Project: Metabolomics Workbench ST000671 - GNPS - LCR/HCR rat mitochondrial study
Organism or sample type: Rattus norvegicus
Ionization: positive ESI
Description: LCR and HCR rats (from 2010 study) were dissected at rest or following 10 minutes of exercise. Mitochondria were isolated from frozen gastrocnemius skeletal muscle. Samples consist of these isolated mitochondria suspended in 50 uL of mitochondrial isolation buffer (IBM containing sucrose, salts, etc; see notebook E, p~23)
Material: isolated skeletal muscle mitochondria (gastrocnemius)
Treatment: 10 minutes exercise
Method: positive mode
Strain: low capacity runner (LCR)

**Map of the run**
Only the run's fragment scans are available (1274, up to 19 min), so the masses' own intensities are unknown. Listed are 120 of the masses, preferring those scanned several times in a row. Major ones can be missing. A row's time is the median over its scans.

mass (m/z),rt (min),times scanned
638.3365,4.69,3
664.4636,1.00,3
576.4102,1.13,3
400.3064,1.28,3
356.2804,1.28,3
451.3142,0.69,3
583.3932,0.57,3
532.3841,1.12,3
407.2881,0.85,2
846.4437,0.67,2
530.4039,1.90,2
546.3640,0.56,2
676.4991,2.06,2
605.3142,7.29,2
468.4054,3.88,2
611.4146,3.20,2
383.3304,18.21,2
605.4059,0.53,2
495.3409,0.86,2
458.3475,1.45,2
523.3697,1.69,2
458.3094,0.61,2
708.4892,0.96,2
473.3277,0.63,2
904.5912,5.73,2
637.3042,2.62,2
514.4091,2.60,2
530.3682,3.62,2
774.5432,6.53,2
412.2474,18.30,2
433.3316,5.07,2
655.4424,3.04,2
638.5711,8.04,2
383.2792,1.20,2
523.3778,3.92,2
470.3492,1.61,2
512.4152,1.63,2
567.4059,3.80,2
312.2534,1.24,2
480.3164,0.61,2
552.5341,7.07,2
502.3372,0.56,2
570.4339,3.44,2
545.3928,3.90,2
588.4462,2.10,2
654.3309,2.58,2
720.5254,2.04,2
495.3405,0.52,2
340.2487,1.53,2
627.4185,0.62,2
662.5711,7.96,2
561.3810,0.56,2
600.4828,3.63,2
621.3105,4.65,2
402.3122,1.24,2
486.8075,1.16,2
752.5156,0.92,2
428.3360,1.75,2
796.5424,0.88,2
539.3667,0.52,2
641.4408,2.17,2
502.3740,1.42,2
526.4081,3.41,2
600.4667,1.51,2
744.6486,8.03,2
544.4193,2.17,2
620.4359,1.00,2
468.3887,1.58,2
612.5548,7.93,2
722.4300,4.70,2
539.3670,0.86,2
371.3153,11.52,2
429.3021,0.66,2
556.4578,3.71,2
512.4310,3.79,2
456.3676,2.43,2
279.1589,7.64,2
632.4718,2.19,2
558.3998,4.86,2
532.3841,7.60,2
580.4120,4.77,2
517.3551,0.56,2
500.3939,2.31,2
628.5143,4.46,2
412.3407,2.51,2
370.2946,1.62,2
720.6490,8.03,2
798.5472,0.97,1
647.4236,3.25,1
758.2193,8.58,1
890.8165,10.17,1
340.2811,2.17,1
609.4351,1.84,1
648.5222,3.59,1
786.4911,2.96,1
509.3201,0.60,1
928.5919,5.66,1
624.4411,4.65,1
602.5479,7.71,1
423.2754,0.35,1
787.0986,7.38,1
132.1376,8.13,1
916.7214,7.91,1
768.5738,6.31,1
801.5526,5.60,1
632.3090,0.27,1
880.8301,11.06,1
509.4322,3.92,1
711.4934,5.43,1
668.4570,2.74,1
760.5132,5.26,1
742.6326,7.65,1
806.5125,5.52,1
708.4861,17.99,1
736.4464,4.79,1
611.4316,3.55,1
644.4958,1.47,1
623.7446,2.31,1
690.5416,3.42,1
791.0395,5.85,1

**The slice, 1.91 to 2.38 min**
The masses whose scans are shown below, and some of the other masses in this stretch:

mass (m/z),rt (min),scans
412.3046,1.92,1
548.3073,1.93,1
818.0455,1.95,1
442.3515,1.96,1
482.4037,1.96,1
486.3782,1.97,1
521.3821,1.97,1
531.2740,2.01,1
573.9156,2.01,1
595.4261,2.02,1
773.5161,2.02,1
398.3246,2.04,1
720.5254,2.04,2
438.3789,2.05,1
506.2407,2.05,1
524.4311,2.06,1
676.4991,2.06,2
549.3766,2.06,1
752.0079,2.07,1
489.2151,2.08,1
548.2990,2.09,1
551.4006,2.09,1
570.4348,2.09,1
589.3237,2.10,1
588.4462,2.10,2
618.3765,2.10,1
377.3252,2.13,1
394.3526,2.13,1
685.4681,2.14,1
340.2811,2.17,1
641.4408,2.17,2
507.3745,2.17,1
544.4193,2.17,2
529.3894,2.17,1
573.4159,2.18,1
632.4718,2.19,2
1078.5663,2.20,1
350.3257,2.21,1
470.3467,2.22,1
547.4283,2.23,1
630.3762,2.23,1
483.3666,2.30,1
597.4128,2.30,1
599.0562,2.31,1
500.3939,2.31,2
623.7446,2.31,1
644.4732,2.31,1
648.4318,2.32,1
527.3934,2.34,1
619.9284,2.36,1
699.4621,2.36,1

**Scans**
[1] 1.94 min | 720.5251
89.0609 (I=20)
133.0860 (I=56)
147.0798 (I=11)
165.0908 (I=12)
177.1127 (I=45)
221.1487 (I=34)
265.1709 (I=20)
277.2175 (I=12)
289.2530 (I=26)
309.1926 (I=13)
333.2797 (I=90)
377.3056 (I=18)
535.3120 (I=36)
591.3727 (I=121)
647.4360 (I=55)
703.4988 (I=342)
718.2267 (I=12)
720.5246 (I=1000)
Ion C38H74NO11+, likely [M+NH4]+ of C38H70O11; structure open. (p = 0.89).
Assigned peaks: 289.2530 C20H33O+; 333.2797 C22H37O2+; 377.3056 C24H41O3+; 535.3120 C26H47O11+ (C12H27N lost); 591.3727 C30H55O11+ (C8H19N lost); 647.4360 C34H63O11+ (C4H11N lost); 703.4988 C38H71O11+ (NH3 lost); 720.5246 precursor

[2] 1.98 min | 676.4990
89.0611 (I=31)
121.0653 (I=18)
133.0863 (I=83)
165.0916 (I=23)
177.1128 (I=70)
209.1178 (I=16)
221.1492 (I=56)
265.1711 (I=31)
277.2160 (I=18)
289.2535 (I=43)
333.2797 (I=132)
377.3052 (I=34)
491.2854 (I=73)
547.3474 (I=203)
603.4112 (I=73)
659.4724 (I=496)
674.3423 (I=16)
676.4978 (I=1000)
Ion C36H70NO10+, likely [M+NH4]+ of C36H66O10; structure open. (p = 0.89). Class: Benzene and substituted derivatives.
Assigned peaks: 165.0916 C10H13O2+; 289.2535 C20H33O+; 333.2797 C22H37O2+; 491.2854 C24H43O10+ (C12H27N lost); 547.3474 C28H51O10+ (C8H19N lost); 603.4112 C32H59O10+ (C4H11N lost); 659.4724 C36H67O10+ (NH3 lost); 676.4978 precursor

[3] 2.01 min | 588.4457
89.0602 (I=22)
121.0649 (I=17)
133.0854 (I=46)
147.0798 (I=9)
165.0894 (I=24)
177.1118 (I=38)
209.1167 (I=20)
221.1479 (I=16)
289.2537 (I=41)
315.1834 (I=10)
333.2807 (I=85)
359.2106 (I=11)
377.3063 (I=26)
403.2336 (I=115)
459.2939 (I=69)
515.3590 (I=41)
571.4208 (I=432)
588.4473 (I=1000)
Ion C32H62NO8+, likely [M+NH4]+ of C32H58O8; structure open. (p = 0.97). Class: Benzene and substituted derivatives.
Assigned peaks: 209.1167 C12H17O3+; 289.2537 C20H33O+; 403.2336 C20H35O8+ (C12H27N lost); 459.2939 C24H43O8+ (C8H19N lost); 515.3590 C28H51O8+ (C4H11N lost); 571.4208 C32H59O8+ (NH3 lost); 588.4473 precursor

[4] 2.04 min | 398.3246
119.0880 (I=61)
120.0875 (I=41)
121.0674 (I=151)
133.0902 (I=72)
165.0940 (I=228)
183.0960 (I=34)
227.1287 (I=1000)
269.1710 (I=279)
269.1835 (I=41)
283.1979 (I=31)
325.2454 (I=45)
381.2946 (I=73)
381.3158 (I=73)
Candidate ion formulas, none certain: C23H44NO4+, score 0.09.

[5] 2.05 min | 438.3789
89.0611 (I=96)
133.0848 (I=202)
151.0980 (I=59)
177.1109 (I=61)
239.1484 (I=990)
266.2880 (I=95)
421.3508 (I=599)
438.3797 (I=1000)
Ion C23H52NO6+, likely [M+NH4]+ of C23H48O6; structure open. (p = 0.98). Class: Organooxygen compounds.
Assigned peaks: 239.1484 C10H23O6+ (C13H29N lost); 421.3508 C23H49O6+ (NH3 lost); 438.3797 precursor
Possible structures for C23H48O6 [M+NH4]+ (probability): 2-[2-[2-[2-(2-tridecoxyethoxy)ethoxy]ethoxy]ethoxy]ethanol, CCCCCCCCCCCCCOCCOCCOCCOCCOCCO (0.20); CCCCCCCCCCCC(C)OCCOCCOCCOCCOCCO (in silico) (0.08); CC(C)CC(C)CCCC(C)CCOCCOCCOCCOCCOCCO (0.03); none of these (0.69)

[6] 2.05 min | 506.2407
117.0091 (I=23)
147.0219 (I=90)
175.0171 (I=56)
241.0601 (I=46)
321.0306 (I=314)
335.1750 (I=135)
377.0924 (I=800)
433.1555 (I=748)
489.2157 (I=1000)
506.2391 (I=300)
Ion C23H42NO7P2+, likely [M+NH4]+ of C23H38O7P2; structure open. (p = 0.81).
Assigned peaks: 321.0306 C11H15O7P2+ (C12H27N lost); 335.1750 C12H33O6P2+ (C11H9NO lost); 377.0924 C15H23O7P2+ (C8H19N lost); 433.1555 C19H31O7P2+ (C4H11N lost); 489.2157 C23H39O7P2+ (NH3 lost); 506.2391 precursor
Possible structures for C23H38O7P2 [M+NH4]+ (probability): CC(C)(C)c1cc(C(C)(C)C)c(OP2OCC3(CO2)COP(=O)(O)OC3)c(C(C)(C)C)c1 (in silico) (0.18); none of these (0.82)

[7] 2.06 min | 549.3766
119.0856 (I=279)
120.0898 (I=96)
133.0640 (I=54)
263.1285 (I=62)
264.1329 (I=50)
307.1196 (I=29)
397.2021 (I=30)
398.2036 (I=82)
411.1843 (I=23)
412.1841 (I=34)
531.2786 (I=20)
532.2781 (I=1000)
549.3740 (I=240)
Ion formula C30H54NaO7+; adduct and structure open. This ion alone may not settle the call. Some main peaks are unassigned, so the spectrum may be mixed.

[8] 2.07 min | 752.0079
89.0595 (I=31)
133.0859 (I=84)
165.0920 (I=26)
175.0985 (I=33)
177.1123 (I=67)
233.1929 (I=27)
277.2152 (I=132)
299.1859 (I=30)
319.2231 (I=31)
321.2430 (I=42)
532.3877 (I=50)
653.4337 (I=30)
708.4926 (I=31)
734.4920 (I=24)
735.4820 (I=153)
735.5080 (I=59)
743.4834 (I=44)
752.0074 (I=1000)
Low-mass fragments fit 165.0920 C10H13O2+, 89.0595 C4H9O2+. Often a marker: 89.0595 (polyethylene glycol unit); isomers are possible.

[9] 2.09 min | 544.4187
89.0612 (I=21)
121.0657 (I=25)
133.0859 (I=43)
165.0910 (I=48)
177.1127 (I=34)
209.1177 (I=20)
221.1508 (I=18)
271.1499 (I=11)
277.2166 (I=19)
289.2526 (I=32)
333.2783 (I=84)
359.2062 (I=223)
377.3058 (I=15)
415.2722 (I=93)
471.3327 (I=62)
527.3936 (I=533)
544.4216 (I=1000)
Ion C30H58NO7+, likely [M+NH4]+ of C30H54O7; structure open. (p = 0.94). Class: Benzene and substituted derivatives.
Assigned peaks: 121.0657 C8H9O+; 165.0910 C10H13O2+; 289.2526 C20H33O+; 359.2062 C18H31O7+ (C12H27N lost); 471.3327 C26H47O7+ (C4H11N lost); 527.3936 C30H55O7+ (NH3 lost); 544.4216 precursor
Possible structures for C30H54O7 [M+NH4]+ (probability): CC(C)(C)CC(C)(C)c1ccc(OCCOCCOCCOCCOCCOCCO)c(C(C)(C)C)c1 (in silico) (0.11); none of these (0.89)

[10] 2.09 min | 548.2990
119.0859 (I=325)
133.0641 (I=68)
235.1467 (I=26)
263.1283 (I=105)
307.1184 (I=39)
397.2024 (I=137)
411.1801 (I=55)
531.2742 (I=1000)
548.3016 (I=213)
Ion C33H42NO6+, likely [M+NH4]+ of C33H38O6; structure open. (p = 0.90).
Assigned peaks: 119.0859 C9H11+; 133.0641 C9H9O+; 263.1283 C15H19O4+; 397.2024 C24H29O5+ (C9H13NO lost); 411.1801 C24H27O6+ (C9H15N lost); 531.2742 C33H39O6+ (NH3 lost); 548.3016 precursor

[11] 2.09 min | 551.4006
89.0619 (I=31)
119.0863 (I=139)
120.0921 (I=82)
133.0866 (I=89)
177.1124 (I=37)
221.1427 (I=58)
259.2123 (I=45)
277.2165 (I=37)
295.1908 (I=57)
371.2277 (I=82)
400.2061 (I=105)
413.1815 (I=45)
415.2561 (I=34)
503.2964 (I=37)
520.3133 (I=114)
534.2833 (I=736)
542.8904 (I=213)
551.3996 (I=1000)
Low-mass fragments fit 133.0866 C6H13O3+, 119.0863 C9H11+.

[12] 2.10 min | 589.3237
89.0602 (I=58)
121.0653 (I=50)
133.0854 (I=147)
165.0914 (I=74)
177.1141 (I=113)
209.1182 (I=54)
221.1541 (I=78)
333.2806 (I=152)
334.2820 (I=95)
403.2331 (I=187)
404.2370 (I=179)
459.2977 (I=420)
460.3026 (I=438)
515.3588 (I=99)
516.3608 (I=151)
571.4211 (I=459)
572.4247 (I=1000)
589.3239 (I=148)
Best ion formula, uncertain: C35H45N2O6+. This ion alone may not settle the call.

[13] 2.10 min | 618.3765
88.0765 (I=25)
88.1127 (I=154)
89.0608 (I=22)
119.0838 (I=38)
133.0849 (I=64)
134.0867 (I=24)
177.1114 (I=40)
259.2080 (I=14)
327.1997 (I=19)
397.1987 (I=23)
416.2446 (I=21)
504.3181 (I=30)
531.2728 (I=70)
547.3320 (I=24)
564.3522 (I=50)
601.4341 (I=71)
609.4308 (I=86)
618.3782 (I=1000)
Low-mass fragments fit 88.1127 C5H14N+, 88.0765 C4H10NO+.

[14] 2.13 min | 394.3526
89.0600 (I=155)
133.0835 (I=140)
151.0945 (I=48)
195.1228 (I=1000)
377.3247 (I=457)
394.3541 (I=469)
Ion C21H48NO5+, likely [M+NH4]+ of C21H44O5; structure open. (p = 0.95).
Assigned peaks: 195.1228 C8H19O5+ (C13H29N lost); 377.3247 C21H45O5+ (NH3 lost); 394.3541 precursor
Possible structures for C21H44O5 [M+NH4]+ (probability): 2-[2-[2-(2-tridecoxyethoxy)ethoxy]ethoxy]ethanol, CCCCCCCCCCCCCOCCOCCOCCOCCO (0.26); 2-[2-[2-[2-(11-methyldodecoxy)ethoxy]ethoxy]ethoxy]ethanol, CC(C)CCCCCCCCCCOCCOCCOCCOCCO (0.03); none of these (0.71)

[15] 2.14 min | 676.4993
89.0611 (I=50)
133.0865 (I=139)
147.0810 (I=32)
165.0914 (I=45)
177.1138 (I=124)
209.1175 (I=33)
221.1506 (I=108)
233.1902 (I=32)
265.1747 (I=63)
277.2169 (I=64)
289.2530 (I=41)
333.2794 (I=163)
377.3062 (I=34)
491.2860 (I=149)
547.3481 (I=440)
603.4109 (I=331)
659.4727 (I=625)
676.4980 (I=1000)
Ion C36H70NO10+, likely [M+NH4]+ of C36H66O10; structure open. (p = 0.89). Class: Benzene and substituted derivatives.
Assigned peaks: 147.0810 C10H11O+; 165.0914 C10H13O2+; 209.1175 C12H17O3+; 233.1902 C16H25O+; 277.2169 C18H29O2+; 289.2530 C20H33O+; 333.2794 C22H37O2+; 491.2860 C24H43O10+ (C12H27N lost); 547.3481 C28H51O10+ (C8H19N lost); 603.4109 C32H59O10+ (C4H11N lost); 659.4727 C36H67O10+ (NH3 lost); 676.4980 precursor

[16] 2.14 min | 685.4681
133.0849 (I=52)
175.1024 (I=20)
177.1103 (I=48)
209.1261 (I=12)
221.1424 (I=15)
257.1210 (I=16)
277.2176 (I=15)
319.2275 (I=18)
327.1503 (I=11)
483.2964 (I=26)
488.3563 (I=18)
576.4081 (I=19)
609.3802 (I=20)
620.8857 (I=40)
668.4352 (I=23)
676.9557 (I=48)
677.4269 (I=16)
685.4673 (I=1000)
Not annotated.

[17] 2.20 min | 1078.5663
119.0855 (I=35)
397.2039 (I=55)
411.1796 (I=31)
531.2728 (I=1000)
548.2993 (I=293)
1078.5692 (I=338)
Best ion formula, uncertain: C66H80NO12+. This ion alone may not settle the call. Some main peaks are unassigned, so the spectrum may be mixed.

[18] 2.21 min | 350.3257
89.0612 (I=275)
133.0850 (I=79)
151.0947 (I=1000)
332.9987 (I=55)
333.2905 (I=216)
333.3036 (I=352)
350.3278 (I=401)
Ion formula C19H44NO4+; adduct and structure open. A better scan would help confirm this.

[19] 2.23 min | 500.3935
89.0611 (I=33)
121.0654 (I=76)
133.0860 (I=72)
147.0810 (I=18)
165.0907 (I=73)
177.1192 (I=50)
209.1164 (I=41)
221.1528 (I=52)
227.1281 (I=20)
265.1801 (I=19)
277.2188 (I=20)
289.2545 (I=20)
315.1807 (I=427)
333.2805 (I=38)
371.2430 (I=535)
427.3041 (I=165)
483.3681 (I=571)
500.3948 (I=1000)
Ion C28H54NO6+, likely [M+NH4]+ of C28H50O6; structure open. (p = 1.00).
Assigned peaks: 121.0654 C8H9O+; 165.0907 C10H13O2+; 209.1164 C12H17O3+; 221.1528 C14H21O2+; 315.1807 C16H27O6+ (C12H27N lost); 371.2430 C20H35O6+ (C8H19N lost); 427.3041 C24H43O6+ (C4H11N lost); 483.3681 C28H51O6+ (NH3 lost); 500.3948 precursor

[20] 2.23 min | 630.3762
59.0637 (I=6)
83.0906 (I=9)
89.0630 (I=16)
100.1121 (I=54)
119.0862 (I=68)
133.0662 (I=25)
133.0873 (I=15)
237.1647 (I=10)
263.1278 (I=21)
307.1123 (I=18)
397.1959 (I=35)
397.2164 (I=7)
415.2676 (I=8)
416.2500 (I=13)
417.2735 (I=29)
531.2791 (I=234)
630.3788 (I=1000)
Low-mass fragments fit 119.0862 C9H11+, 100.1121 C6H14N+.

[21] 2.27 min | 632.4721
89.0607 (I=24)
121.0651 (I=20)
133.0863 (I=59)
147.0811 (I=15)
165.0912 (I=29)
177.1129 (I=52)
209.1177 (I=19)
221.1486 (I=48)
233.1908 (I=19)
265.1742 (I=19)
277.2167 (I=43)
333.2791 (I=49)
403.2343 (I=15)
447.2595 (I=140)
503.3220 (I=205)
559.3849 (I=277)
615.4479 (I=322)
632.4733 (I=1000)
Best ion formula, uncertain: C34H66NO9+. (p = 0.69).
Assigned peaks: 121.0651 C8H9O+; 147.0811 C10H11O+; 165.0912 C10H13O2+; 209.1177 C12H17O3+; 233.1908 C16H25O+; 277.2167 C18H29O2+; 333.2791 C22H37O2+; 403.2343 C20H35O8+; 447.2595 C22H39O9+ (C12H27N lost); 503.3220 C26H47O9+ (C8H19N lost); 559.3849 C30H55O9+ (C4H11N lost); 615.4479 C34H63O9+ (NH3 lost); 632.4733 precursor
Possible structures for C34H62O9 [M+NH4]+ (probability): CC(C)(C)CC(C)(C)c1ccc(OCCOCCOCCOCCOCCOCCOCCOCCO)c(C(C)(C)C)c1 (in silico) (0.10); CC(C)(C)c1ccc(OCCOCCOCCOCCOCCOCCOCCOCCO)c(C(C)(C)C)c1C(C)(C)C (0.07); CC(C)(C)c1cc(C(C)(C)C)c(OCCOCCOCCOCCOCCOCCOCCOCCO)c(C(C)(C)C)c1 (in silico) (0.03); none of these (0.80)

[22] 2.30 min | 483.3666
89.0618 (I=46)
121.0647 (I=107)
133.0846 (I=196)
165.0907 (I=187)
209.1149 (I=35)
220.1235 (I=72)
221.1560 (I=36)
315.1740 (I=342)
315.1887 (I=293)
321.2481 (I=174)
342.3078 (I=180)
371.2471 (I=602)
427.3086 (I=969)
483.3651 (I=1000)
Elutes with scan 19, and together they fit one molecule, C28H50O6, as [M+NH4]+ there and [M+H]+ here. That would make the ion C28H51O6+.

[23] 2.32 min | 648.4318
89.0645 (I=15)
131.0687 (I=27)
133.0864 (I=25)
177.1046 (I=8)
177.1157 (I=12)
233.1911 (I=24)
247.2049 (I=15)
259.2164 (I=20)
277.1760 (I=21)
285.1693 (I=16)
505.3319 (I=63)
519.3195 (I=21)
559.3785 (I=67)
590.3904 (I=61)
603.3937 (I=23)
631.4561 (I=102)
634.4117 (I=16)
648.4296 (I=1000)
Best ion formula, uncertain: C33H62NO11+. This spectrum alone may not be enough to confirm it.

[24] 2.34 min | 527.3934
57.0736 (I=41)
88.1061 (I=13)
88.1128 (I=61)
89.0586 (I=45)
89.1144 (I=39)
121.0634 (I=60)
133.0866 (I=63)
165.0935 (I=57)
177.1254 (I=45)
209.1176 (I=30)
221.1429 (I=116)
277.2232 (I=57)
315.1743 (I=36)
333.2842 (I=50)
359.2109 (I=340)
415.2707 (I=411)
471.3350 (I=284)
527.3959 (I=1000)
Low-mass fragments fit 133.0866 C6H13O3+, 88.1128 C5H14N+. Often a marker: 133.0866 (polyethylene glycol unit); isomers are possible.

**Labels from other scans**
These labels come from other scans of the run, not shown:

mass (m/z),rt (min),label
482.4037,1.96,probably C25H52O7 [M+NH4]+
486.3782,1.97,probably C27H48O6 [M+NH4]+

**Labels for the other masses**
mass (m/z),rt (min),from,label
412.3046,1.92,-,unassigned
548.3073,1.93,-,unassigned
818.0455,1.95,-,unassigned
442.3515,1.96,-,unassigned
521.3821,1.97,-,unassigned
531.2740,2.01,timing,probably [M+H]+ of the molecule that gives 548.2990 (C33H38O6)
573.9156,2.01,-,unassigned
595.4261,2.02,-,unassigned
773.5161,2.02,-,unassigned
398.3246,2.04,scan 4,unassigned
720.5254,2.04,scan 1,"probably C38H70O11 [M+NH4]+, in a PEG-type series, so probably a contaminant"
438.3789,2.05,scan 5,probably C23H48O6 [M+NH4]+
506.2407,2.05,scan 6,probably C23H38O7P2 [M+NH4]+
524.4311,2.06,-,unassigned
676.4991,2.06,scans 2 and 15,"probably C36H66O10 [M+NH4]+, in a PEG-type series, so probably a contaminant"
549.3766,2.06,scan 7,probably C30H54NaO7+ (the spectrum may be mixed)
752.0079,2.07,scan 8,unassigned
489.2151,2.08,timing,probably [M+H]+ of the molecule that gives 506.2407 (C23H38O7P2)
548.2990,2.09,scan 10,probably C33H38O6 [M+NH4]+
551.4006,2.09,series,"probably a PEG-type polymer or detergent, one of a series with steps of C2H4O"
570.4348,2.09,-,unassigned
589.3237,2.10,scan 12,tentatively C35H45N2O6+
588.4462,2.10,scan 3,"probably C32H58O8 [M+NH4]+, in a PEG-type series, so probably a contaminant"
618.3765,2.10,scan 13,unassigned
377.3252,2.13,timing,probably [M+H]+ of the molecule that gives 394.3526 (C21H44O5)
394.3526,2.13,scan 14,probably C21H44O5 [M+NH4]+
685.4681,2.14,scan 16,unassigned
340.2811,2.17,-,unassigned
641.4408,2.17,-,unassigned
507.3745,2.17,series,"probably a PEG-type polymer or detergent, one of a series with steps of C2H4O"
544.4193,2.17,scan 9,"probably C30H54O7 [M+NH4]+, in a PEG-type series, so probably a contaminant"
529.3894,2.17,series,"probably a PEG-type polymer or detergent, one of a series with steps of C2H4O"
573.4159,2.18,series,"probably a PEG-type polymer or detergent, one of a series with steps of C2H4O"
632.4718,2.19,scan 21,"tentatively C34H66NO9+, in a PEG-type series, so probably a contaminant"
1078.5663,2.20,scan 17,tentatively C66H80NO12+ (the spectrum may be mixed)
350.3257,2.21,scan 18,probably C19H44NO4+
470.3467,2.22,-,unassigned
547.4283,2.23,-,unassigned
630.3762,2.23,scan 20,unassigned
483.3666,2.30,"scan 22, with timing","probably [M+H]+ of the molecule that gives 500.3939 (C28H50O6), in a PEG-type series, so probably a contaminant"
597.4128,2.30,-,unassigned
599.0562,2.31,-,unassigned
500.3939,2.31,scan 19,"probably C28H50O6 [M+NH4]+, in a PEG-type series, so probably a contaminant"
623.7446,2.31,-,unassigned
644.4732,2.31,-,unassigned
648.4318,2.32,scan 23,tentatively C33H62NO11+
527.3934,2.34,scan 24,unassigned
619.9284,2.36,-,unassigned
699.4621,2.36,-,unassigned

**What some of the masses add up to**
- At 2.05 min, 2 masses probably come from one molecule, C23H38O7P2: 506.2407 [M+NH4]+ and 489.2151 [M+H]+.
- At 2.09 min, 2 masses probably come from one molecule, C33H38O6: 548.2990 [M+NH4]+ and 531.2740 [M+H]+.
- At 2.13 min, 2 masses probably come from one molecule, C21H44O5: 394.3526 [M+NH4]+ and 377.3252 [M+H]+.
- At 2.31 min, 2 masses probably come from one molecule, C28H50O6, in a PEG-type series, so probably a contaminant: 500.3939 [M+NH4]+ and 483.3666 [M+H]+.